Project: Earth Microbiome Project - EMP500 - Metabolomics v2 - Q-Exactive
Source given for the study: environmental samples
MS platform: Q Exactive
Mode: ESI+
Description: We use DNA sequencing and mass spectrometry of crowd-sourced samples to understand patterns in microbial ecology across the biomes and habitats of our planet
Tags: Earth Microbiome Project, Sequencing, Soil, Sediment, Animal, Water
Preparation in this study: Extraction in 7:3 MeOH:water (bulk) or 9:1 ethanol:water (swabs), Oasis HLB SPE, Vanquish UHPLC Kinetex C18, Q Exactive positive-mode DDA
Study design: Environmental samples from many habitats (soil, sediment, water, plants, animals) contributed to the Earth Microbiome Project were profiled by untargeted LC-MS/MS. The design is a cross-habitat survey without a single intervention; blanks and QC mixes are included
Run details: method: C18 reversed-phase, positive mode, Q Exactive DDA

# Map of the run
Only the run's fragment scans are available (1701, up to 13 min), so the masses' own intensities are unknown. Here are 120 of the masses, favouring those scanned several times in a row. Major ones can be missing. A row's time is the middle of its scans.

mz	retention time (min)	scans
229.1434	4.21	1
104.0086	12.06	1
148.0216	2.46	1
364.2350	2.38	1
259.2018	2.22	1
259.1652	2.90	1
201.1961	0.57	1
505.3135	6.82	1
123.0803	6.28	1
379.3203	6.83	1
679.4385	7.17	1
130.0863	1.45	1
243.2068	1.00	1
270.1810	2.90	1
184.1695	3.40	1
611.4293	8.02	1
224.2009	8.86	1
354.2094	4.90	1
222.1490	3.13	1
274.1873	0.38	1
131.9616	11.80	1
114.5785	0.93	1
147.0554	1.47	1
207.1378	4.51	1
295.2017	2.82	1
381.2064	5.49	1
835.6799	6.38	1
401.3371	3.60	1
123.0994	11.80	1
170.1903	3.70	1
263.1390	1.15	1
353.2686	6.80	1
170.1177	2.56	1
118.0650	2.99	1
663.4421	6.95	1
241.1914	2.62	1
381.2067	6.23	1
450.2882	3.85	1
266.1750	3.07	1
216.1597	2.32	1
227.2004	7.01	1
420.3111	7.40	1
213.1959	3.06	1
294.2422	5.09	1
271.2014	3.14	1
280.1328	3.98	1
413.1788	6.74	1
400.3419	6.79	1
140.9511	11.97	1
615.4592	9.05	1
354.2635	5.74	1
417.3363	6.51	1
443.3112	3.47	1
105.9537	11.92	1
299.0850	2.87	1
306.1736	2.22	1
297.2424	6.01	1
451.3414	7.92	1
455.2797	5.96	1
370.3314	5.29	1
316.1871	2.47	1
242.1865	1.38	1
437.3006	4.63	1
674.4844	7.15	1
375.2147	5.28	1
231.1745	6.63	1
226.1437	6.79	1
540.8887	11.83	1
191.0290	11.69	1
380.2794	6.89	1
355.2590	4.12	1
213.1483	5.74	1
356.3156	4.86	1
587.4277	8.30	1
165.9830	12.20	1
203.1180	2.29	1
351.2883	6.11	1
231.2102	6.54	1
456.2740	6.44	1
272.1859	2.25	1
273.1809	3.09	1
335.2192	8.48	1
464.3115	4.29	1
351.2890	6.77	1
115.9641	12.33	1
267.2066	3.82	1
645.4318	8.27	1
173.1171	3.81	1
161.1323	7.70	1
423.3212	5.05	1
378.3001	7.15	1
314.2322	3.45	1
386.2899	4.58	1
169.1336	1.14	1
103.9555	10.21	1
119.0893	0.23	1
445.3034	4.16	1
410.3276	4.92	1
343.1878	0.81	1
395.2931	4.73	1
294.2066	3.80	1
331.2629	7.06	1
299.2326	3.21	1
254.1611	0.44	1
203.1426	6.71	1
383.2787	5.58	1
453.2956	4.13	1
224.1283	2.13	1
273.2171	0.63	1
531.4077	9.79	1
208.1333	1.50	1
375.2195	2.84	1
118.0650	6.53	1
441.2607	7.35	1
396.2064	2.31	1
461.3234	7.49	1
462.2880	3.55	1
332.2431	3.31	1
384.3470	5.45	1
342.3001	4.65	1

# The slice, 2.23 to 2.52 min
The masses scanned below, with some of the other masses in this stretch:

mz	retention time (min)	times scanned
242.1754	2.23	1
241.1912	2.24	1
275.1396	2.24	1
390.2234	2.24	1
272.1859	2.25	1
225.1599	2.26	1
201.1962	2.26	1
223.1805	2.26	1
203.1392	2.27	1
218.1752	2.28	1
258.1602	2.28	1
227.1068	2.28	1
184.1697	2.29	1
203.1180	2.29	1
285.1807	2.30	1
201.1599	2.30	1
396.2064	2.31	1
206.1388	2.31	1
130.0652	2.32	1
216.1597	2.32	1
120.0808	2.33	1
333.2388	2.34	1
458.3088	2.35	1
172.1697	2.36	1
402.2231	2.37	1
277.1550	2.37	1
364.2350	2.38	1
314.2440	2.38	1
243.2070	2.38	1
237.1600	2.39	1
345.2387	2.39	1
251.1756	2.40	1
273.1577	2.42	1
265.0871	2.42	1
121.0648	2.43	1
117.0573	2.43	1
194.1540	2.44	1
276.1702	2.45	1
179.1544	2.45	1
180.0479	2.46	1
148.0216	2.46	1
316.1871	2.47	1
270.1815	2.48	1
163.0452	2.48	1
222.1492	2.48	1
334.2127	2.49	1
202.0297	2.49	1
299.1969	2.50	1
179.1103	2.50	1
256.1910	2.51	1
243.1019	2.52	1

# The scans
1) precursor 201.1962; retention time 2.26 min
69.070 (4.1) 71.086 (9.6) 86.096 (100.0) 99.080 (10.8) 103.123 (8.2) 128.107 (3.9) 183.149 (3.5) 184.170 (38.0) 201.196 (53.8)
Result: C11H24N2O, [M+H]+, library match (level 2). SMILES CCCCCC(=O)NCCCCCN Regioisomers cannot be ruled out by MS2.
Peak formulas, by exact mass: 69.070 = C5H9+; 71.086 = C5H11+ (piece *CCCCC); 86.096 = C5H12N+ (piece *CCCCCN); 99.080 = C6H11O+ (piece *C(=O)CCCCC); 103.123 = C5H15N2+ (piece *NCCCCCN); 128.107 = C7H14NO+ (piece *CNC(=O)CCCCC); 184.170 = C11H22NO+ (NH3 lost); 201.196 = precursor

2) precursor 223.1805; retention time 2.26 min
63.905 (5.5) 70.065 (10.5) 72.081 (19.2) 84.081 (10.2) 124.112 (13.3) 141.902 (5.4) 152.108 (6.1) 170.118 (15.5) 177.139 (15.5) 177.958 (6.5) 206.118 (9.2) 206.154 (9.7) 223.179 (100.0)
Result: Composition C13H23N2O+; not identified further.
Peak formulas, by exact mass: 70.065 = C4H8N+; 72.081 = C4H10N+; 84.081 = C5H10N+; 124.112 = C8H14N+ (C5H9NO lost); 177.139 = C11H17N2+ (C2H6O lost); 206.154 = C13H20NO+ (NH3 lost); 223.179 = precursor

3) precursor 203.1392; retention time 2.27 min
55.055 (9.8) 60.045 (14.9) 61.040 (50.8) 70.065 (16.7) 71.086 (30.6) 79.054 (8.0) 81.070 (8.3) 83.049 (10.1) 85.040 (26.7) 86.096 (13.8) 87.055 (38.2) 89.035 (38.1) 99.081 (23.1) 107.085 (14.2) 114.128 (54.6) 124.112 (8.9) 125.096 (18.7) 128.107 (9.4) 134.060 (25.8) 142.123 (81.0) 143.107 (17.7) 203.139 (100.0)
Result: Composition C9H19N2O3+; not identified further.
Peak formulas, by exact mass: 55.055 = C4H7+; 60.045 = C2H6NO+; 70.065 = C4H8N+; 71.086 = C5H11+; 79.054 = C6H7+; 81.070 = C6H9+; 83.049 = C5H7O+; 85.040 = C3H5N2O+; 86.096 = C5H12N+; 87.055 = C3H7N2O+; 89.035 = C2H5N2O2+; 99.081 = C6H11O+; 107.085 = C8H11+; 114.128 = C7H16N+ (C2H3NO3 lost); 124.112 = C8H14N+ (CH5NO3 lost); 125.096 = C8H13O+ (CH6N2O2 lost); 128.107 = C7H14NO+ (C2H5NO2 lost); 142.123 = C8H16NO+ (CH3NO2 lost); 143.107 = C8H15O2+ (CH4N2O lost); 203.139 = precursor

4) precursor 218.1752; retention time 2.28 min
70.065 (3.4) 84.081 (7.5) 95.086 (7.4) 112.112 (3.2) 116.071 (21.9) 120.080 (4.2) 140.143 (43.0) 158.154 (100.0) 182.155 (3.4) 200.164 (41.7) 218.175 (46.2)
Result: Likely formula C11H23NO3 ([M+H]+, ion C11H24NO3+). Likely class: Carboxylic acids and derivatives.
Peak formulas, by exact mass: 84.081 = C5H10N+; 95.086 = C7H11+; 116.071 = C5H10NO2+; 120.080 = C8H10N+; 140.143 = C9H18N+ (C2H6O3 lost); 158.154 = C9H20NO+ (C2H4O2 lost); 200.164 = C11H22NO2+ (H2O lost); 218.175 = precursor

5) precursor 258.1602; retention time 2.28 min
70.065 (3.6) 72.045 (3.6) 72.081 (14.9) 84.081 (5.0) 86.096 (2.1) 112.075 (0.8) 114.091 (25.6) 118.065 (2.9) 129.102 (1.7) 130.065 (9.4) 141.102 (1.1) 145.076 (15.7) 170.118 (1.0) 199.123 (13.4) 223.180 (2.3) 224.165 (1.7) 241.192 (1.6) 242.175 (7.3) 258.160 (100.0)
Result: Composition C15H20N3O+; not identified further.
Peak formulas, by exact mass: 70.065 = C4H8N+; 72.045 = C3H6NO+; 72.081 = C4H10N+; 84.081 = C5H10N+; 86.096 = C5H12N+; 114.091 = C6H12NO+; 118.065 = C8H8N+; 129.102 = C6H13N2O+; 130.065 = C9H8N+; 141.102 = C7H13N2O+; 145.076 = C9H9N2+; 199.123 = C13H15N2+ (C2H5NO lost); 258.160 = precursor

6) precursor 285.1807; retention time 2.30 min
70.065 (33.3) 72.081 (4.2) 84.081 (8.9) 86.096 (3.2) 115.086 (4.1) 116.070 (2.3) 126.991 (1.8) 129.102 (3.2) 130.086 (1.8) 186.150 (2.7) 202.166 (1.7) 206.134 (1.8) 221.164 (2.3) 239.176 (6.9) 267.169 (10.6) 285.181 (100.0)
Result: Composition C14H25N2O4+; not identified further.
Peak formulas, by exact mass: 70.065 = C4H8N+; 72.081 = C4H10N+; 84.081 = C5H10N+; 86.096 = C5H12N+; 115.086 = C5H11N2O+; 116.070 = C5H10NO2+; 129.102 = C6H13N2O+; 130.086 = C6H12NO2+; 186.150 = C10H20NO2+ (C4H5NO2 lost); 221.164 = C13H21N2O+ (CH2O2 + H2O lost); 239.176 = C13H23N2O2+ (CH2O2 lost); 267.169 = C14H23N2O3+ (H2O lost); 285.181 = precursor

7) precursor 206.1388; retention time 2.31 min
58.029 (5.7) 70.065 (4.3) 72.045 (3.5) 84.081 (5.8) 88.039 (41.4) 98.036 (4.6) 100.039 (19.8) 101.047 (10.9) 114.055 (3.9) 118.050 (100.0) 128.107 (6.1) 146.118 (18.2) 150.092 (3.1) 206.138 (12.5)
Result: Composition C9H20NO4+; not identified further.
Peak formulas, by exact mass: 58.029 = C2H4NO+; 70.065 = C4H8N+; 84.081 = C5H10N+; 88.039 = C3H6NO2+; 100.039 = C4H6NO2+; 118.050 = C4H8NO3+ (C5H12O lost); 128.107 = C7H14NO+ (C2H6O3 lost); 146.118 = C7H16NO2+ (C2H4O2 lost); 206.138 = precursor

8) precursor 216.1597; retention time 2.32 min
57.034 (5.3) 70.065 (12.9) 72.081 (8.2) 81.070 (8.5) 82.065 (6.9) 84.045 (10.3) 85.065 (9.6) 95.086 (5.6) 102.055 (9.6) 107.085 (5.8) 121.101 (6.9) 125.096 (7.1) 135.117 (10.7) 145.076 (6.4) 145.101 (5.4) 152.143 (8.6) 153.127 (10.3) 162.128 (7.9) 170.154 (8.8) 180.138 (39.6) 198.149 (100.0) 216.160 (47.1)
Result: Likely formula C11H21NO3 ([M+H]+, ion C11H22NO3+).
Peak formulas, by exact mass: 57.034 = C3H5O+; 70.065 = C4H8N+; 72.081 = C4H10N+; 81.070 = C6H9+; 82.065 = C5H8N+; 84.045 = C4H6NO+; 85.065 = C5H9O+; 95.086 = C7H11+; 102.055 = C4H8NO2+; 107.085 = C8H11+; 125.096 = C8H13O+ (C3H9NO2 lost); 135.117 = C10H15+; 145.101 = C11H13+; 152.143 = C10H18N+ (CH2O2 + H2O lost); 153.127 = C10H17O+ (CH5NO2 lost); 162.128 = C11H16N+ (3 H2O lost); 170.154 = C10H20NO+ (CH2O2 lost); 180.138 = C11H18NO+ (2 H2O lost); 198.149 = C11H20NO2+ (H2O lost); 216.160 = precursor

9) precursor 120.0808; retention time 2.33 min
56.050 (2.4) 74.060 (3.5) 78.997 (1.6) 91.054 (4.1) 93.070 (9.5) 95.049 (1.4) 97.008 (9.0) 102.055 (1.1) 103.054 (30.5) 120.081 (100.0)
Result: Composition C8H10N+; not identified further.
Peak formulas, by exact mass: 56.050 = C3H6N+ (C5H4 lost); 91.054 = C7H7+ (CH3N lost); 93.070 = C7H9+ (HCN lost); 103.054 = C8H7+ (NH3 lost); 120.081 = precursor

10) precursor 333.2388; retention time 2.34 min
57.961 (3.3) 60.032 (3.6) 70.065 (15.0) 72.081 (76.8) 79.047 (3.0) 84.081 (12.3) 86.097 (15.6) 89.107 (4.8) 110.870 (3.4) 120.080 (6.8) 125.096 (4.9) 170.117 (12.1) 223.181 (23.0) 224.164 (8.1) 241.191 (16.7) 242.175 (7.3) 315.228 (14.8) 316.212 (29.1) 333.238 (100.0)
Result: Tentative composition C16H33N2O5+.
Chance of each structure for C16H32N2O5 [M+H]+: NCCCCNC(=O)CCCCCCCC(=O)OCC(O)CO (in silico) (11%); none of these (89%)
Peak formulas, by exact mass: 70.065 = C4H8N+; 72.081 = C4H10N+; 84.081 = C5H10N+; 86.097 = C5H12N+; 89.107 = C4H13N2+; 120.080 = C8H10N+; 125.096 = C8H13O+; 170.117 = C9H16NO2+; 223.181 = C13H23N2O+; 224.164 = C13H22NO2+; 241.191 = C13H25N2O2+ (C3H8O3 lost); 242.175 = C13H24NO3+ (C3H9NO2 lost); 315.228 = C16H31N2O4+ (H2O lost); 316.212 = C16H30NO5+ (NH3 lost); 333.238 = precursor

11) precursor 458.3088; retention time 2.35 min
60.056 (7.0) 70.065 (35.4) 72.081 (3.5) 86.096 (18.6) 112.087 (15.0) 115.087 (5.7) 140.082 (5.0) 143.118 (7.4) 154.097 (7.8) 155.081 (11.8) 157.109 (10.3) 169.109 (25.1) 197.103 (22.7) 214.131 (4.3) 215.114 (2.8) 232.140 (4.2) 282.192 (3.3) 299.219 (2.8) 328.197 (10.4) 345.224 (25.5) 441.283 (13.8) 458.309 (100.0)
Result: Likely formula C20H39N7O5 ([M+H]+, ion C20H40N7O5+).
Peak formulas, by exact mass: 70.065 = C4H8N+; 72.081 = C4H10N+; 86.096 = C5H12N+; 112.087 = C5H10N3+; 115.087 = C5H11N2O+; 140.082 = C6H10N3O+; 143.118 = C7H15N2O+; 154.097 = C7H12N3O+; 155.081 = C7H11N2O2+; 157.109 = C6H13N4O+; 169.109 = C7H13N4O+; 197.103 = C8H13N4O2+; 215.114 = C8H15N4O3+; 232.140 = C8H18N5O3+; 282.192 = C13H24N5O2+; 299.219 = C13H27N6O2+; 328.197 = C14H26N5O4+; 345.224 = C14H29N6O4+; 441.283 = C20H37N6O5+ (NH3 lost); 458.309 = precursor

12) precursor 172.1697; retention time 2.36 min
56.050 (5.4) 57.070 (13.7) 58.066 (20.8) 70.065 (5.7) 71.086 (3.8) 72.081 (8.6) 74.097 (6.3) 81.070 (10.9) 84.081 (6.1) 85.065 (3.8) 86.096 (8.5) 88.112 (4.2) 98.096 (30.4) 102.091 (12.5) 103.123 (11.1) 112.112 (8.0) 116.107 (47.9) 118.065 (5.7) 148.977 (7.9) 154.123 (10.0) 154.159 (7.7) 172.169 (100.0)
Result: Likely formula C10H21NO ([M+H]+, ion C10H22NO+).
Peak formulas, by exact mass: 56.050 = C3H6N+; 57.070 = C4H9+; 58.066 = C3H8N+; 70.065 = C4H8N+; 71.086 = C5H11+; 72.081 = C4H10N+; 74.097 = C4H12N+ (C6H10O lost); 81.070 = C6H9+; 84.081 = C5H10N+ (C5H12O lost); 85.065 = C5H9O+ (C5H13N lost); 86.096 = C5H12N+ (C5H10O lost); 88.112 = C5H14N+ (C5H8O lost); 98.096 = C6H12N+ (C4H10O lost); 102.091 = C5H12NO+ (C5H10 lost); 112.112 = C7H14N+ (C3H8O lost); 116.107 = C6H14NO+ (C4H8 lost); 154.159 = C10H20N+ (H2O lost); 172.169 = precursor

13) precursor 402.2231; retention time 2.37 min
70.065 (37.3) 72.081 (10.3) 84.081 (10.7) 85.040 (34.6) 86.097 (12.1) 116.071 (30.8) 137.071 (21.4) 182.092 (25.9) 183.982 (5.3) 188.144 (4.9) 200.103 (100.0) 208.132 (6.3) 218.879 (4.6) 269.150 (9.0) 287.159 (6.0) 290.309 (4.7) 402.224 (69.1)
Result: Tentative composition C18H32N3O7+. This ion alone may not settle the call.
Peak formulas, by exact mass: 70.065 = C4H8N+; 72.081 = C4H10N+; 84.081 = C5H10N+; 85.040 = C3H5N2O+; 86.097 = C5H12N+; 116.071 = C5H10NO2+; 137.071 = C7H9N2O+; 182.092 = C8H12N3O2+; 188.144 = C13H18N+; 200.103 = C8H14N3O3+; 208.132 = C12H18NO2+; 269.150 = C13H21N2O4+; 287.159 = C13H23N2O5+; 402.224 = precursor

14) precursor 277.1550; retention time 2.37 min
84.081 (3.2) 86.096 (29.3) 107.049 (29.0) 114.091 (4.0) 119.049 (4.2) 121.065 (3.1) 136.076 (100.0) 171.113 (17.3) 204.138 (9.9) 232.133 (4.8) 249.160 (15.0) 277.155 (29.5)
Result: Cyclo(Tyr-Leu), C15H20N2O3, [M+H]+, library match (level 2). SMILES CC(C)CC1NC(=O)C(Cc2ccc(O)cc2)NC1=O Regioisomers cannot be ruled out by MS2.
Peak formulas, by exact mass: 84.081 = C5H10N+; 86.096 = C5H12N+; 107.049 = C7H7O+; 114.091 = C6H12NO+; 119.049 = C8H7O+; 121.065 = C8H9O+; 136.076 = C8H10NO+; 171.113 = C8H15N2O2+; 204.138 = C13H18NO+ (C2H3NO2 lost); 232.133 = C14H18NO2+ (CH3NO lost); 249.160 = C14H21N2O2+ (CO lost); 277.155 = precursor

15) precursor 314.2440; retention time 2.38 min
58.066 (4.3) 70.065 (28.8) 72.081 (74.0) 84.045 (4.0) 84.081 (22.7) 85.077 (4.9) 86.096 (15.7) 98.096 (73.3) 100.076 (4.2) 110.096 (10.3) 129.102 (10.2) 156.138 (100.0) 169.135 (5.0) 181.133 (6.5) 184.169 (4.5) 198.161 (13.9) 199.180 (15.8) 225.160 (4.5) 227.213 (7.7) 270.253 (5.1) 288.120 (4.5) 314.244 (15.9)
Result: Tentative composition C16H32N3O3+.
Peak formulas, by exact mass: 58.066 = C3H8N+; 70.065 = C4H8N+; 72.081 = C4H10N+; 84.045 = C4H6NO+; 84.081 = C5H10N+; 85.077 = C4H9N2+; 86.096 = C5H12N+; 98.096 = C6H12N+; 100.076 = C5H10NO+; 110.096 = C7H12N+; 129.102 = C6H13N2O+; 156.138 = C9H18NO+; 181.133 = C10H17N2O+; 184.169 = C11H22NO+; 198.161 = C10H20N3O+; 199.180 = C11H23N2O+; 225.160 = C12H21N2O2+ (C4H11NO lost); 314.244 = precursor

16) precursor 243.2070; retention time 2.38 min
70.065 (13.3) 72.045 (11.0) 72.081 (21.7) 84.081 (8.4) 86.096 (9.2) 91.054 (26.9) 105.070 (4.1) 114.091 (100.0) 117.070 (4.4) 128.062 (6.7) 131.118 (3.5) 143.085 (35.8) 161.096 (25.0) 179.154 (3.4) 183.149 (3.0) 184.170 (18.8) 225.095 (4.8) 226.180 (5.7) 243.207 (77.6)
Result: Likely formula C13H26N2O2 ([M+H]+, ion C13H27N2O2+).
Peak formulas, by exact mass: 70.065 = C4H8N+; 72.045 = C3H6NO+; 72.081 = C4H10N+; 84.081 = C5H10N+; 86.096 = C5H12N+; 91.054 = C7H7+; 105.070 = C8H9+; 114.091 = C6H12NO+; 117.070 = C9H9+; 184.170 = C11H22NO+ (C2H5NO lost); 226.180 = C13H24NO2+ (NH3 lost); 243.207 = precursor

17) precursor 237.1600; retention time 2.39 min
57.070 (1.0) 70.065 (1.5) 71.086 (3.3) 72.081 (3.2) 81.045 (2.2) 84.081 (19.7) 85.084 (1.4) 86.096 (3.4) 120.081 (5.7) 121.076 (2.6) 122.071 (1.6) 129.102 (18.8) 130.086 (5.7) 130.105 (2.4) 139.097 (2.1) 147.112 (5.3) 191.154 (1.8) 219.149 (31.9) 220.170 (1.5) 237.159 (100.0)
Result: Tentative composition C13H21N2O2+.
Peak formulas, by exact mass: 70.065 = C4H8N+; 71.086 = C5H11+; 72.081 = C4H10N+; 81.045 = C4H5N2+; 84.081 = C5H10N+; 86.096 = C5H12N+; 120.081 = C8H10N+; 121.076 = C7H9N2+; 129.102 = C6H13N2O+; 130.086 = C6H12NO2+; 147.112 = C6H15N2O2+ (C7H6 lost); 191.154 = C12H19N2+ (CH2O2 lost); 219.149 = C13H19N2O+ (H2O lost); 237.159 = precursor

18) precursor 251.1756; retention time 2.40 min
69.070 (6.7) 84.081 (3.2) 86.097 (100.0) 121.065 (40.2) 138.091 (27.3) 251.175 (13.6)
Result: Likely formula C14H22N2O2 ([M+H]+, ion C14H23N2O2+).
Peak formulas, by exact mass: 69.070 = C5H9+; 86.097 = C5H12N+; 121.065 = C8H9O+; 138.091 = C8H12NO+; 251.175 = precursor

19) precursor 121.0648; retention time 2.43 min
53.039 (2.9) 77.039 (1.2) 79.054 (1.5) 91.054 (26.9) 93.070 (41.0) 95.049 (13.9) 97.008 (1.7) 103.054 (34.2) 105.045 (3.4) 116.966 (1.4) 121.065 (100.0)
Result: Composition C8H9O+; not identified further.
Peak formulas, by exact mass: 53.039 = C4H5+ (C4H4O lost); 91.054 = C7H7+ (CH2O lost); 93.070 = C7H9+ (CO lost); 95.049 = C6H7O+ (C2H2 lost); 103.054 = C8H7+ (H2O lost); 121.065 = precursor

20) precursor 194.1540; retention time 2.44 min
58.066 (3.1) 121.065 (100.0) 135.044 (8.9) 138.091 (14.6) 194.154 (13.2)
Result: Likely formula C12H19NO ([M+H]+, ion C12H20NO+).
Chance of each structure for C12H19NO [M+H]+: 4-[2-(butan-2-ylamino)ethyl]phenol, CCC(C)NCCc1ccc(O)cc1 (18%); none of these (82%)
Peak formulas, by exact mass: 121.065 = C8H9O+ (C4H11N lost); 138.091 = C8H12NO+ (C4H8 lost); 194.154 = precursor

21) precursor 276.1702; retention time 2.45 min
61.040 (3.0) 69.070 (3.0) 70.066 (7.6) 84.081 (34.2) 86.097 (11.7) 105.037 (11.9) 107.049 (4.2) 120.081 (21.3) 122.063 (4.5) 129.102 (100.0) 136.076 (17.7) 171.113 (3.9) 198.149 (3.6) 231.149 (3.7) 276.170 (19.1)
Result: Tentative composition C15H22N3O2+. Likely class: Carboxylic acids and derivatives.
Chance of each structure for C15H23N3O3 [M+H-H2O]+: phenylalanyllysine, NCCCCC(NC(=O)C(N)Cc1ccccc1)C(=O)O (7%); Lysylphenylalanine, NCCCCC(N)C(=O)NC(Cc1ccccc1)C(=O)O (5%); none of these (88%)
Peak formulas, by exact mass: 70.066 = C4H8N+; 84.081 = C5H10N+; 86.097 = C5H12N+; 107.049 = C7H7O+; 120.081 = C8H10N+; 129.102 = C6H13N2O+; 136.076 = C8H10NO+; 276.170 = precursor

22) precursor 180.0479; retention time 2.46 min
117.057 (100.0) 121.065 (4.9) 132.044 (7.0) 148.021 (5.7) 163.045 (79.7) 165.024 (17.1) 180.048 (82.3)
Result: Likely formula C9H9NOS ([M+H]+, ion C9H10NOS+). Likely class: Indoles and derivatives.
Chance of each structure for C9H9NOS [M+H]+: 3-methylsulfinyl-1H-indole, CS(=O)c1c[nH]c2ccccc12 (20%); none of these (80%)
Peak formulas, by exact mass: 117.057 = C8H7N+•; 121.065 = C8H9O+ (CHNS lost); 132.044 = C8H6NO+ (CH4S lost); 148.021 = C8H6NS+ (CH4O lost); 163.045 = C9H9NS+•; 165.024 = C8H7NOS+•; 180.048 = precursor

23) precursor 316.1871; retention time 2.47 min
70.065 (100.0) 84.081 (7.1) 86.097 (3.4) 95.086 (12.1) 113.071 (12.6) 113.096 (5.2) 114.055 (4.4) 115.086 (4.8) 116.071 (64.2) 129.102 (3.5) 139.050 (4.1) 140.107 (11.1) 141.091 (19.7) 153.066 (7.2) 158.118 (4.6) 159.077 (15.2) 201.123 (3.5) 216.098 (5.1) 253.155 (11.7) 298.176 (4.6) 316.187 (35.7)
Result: Tentative composition C14H26N3O5+. Likely class: Carboxylic acids and derivatives.
Peak formulas, by exact mass: 70.065 = C4H8N+; 84.081 = C5H10N+; 95.086 = C7H11+; 113.071 = C5H9N2O+; 113.096 = C7H13O+; 114.055 = C5H8NO2+; 115.086 = C5H11N2O+; 116.071 = C5H10NO2+; 139.050 = C6H7N2O2+; 140.107 = C8H14NO+; 141.091 = C8H13O2+; 153.066 = C7H9N2O2+; 158.118 = C8H16NO2+; 159.077 = C6H11N2O3+; 216.098 = C8H14N3O4+; 253.155 = C13H21N2O3+ (CH5NO2 lost); 298.176 = C14H24N3O4+ (H2O lost); 316.187 = precursor

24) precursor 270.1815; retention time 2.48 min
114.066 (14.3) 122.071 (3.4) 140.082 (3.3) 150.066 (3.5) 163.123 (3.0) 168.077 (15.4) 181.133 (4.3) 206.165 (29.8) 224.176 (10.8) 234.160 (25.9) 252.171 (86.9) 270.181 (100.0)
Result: Likely formula C13H23N3O3 ([M+H]+, ion C13H24N3O3+).
Peak formulas, by exact mass: 114.066 = C4H8N3O+; 168.077 = C7H10N3O2+; 181.133 = C10H17N2O+ (C3H7NO2 lost); 206.165 = C12H20N3+ (CH2O2 + H2O lost); 224.176 = C12H22N3O+ (CH2O2 lost); 234.160 = C13H20N3O+ (2 H2O lost); 252.171 = C13H22N3O2+ (H2O lost); 270.181 = precursor

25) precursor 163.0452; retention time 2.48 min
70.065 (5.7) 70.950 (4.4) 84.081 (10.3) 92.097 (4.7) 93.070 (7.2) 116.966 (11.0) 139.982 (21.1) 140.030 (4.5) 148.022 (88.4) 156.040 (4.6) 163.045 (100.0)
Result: No annotation.

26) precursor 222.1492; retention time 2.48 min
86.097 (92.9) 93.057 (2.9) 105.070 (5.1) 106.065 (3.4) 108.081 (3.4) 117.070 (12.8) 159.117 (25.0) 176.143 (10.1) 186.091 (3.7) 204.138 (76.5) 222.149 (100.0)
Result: Composition C13H20NO2+; not identified further.
Peak formulas, by exact mass: 86.097 = C5H12N+; 105.070 = C8H9+; 117.070 = C9H9+; 159.117 = C12H15+ (CH5NO2 lost); 176.143 = C12H18N+ (CH2O2 lost); 204.138 = C13H18NO+ (H2O lost); 222.149 = precursor

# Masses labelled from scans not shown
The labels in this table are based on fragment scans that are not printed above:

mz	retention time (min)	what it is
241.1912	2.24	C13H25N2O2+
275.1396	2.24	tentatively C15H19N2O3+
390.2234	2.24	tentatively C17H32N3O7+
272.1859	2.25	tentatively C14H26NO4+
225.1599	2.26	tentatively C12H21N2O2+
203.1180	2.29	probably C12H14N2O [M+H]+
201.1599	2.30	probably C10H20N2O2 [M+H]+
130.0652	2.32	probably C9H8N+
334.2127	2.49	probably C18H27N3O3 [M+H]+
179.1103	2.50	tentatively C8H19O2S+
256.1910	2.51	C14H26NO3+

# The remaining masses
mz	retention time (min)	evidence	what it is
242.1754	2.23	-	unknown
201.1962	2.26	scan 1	putatively CCCCCC(=O)NCCCCCN, C11H24N2O [M+H]+
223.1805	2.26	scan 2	C13H23N2O+
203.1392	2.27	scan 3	C9H19N2O3+
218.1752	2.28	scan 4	probably C11H23NO3 [M+H]+
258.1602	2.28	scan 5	C15H20N3O+
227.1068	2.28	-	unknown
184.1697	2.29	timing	probably [M+H-NH3]+ of the molecule that gives 201.1962 (putatively CCCCCC(=O)NCCCCCN)
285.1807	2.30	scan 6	C14H25N2O4+
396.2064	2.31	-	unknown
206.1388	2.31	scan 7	C9H20NO4+
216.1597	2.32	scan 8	probably C11H21NO3 [M+H]+
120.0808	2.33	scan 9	C8H10N+
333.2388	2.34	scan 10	tentatively C16H33N2O5+
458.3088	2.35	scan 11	probably C20H39N7O5 [M+H]+
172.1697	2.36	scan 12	probably C10H21NO [M+H]+
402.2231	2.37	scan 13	tentatively C18H32N3O7+
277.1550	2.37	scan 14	putatively Cyclo(Tyr-Leu) or an isomer, C15H20N2O3 [M+H]+
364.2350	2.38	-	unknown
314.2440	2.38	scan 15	tentatively C16H32N3O3+
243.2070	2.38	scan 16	probably C13H26N2O2 [M+H]+
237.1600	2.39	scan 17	tentatively C13H21N2O2+
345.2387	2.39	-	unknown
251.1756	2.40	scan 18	probably C14H22N2O2 [M+H]+
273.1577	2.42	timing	probably [M+Na]+ of the molecule that gives 251.1756 (C14H22N2O2)
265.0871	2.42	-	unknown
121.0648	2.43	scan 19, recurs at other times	C8H9O+ (perhaps background, or a peak's tail)
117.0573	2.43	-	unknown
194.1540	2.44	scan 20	probably C12H19NO [M+H]+
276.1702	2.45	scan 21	tentatively C15H22N3O2+
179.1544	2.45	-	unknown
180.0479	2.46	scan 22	probably C9H9NOS [M+H]+
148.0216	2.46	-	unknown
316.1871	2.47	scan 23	tentatively C14H26N3O5+
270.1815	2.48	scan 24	probably C13H23N3O3 [M+H]+
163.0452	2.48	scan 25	unknown
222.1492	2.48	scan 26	C13H20NO2+
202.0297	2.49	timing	probably [M+Na]+ of the molecule that gives 180.0479 (C9H9NOS)
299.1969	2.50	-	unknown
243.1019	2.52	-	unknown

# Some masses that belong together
- At 2.26 min, 2 masses probably come from one molecule, putatively CCCCCC(=O)NCCCCCN (C11H24N2O): 201.1962 [M+H]+ and 184.1697 [M+H-NH3]+.
- At 2.40 min, 2 masses probably come from one molecule, C14H22N2O2: 251.1756 [M+H]+ and 273.1577 [M+Na]+.
- At 2.46 min, 2 masses probably come from one molecule, C9H9NOS: 180.0479 [M+H]+ and 202.0297 [M+Na]+.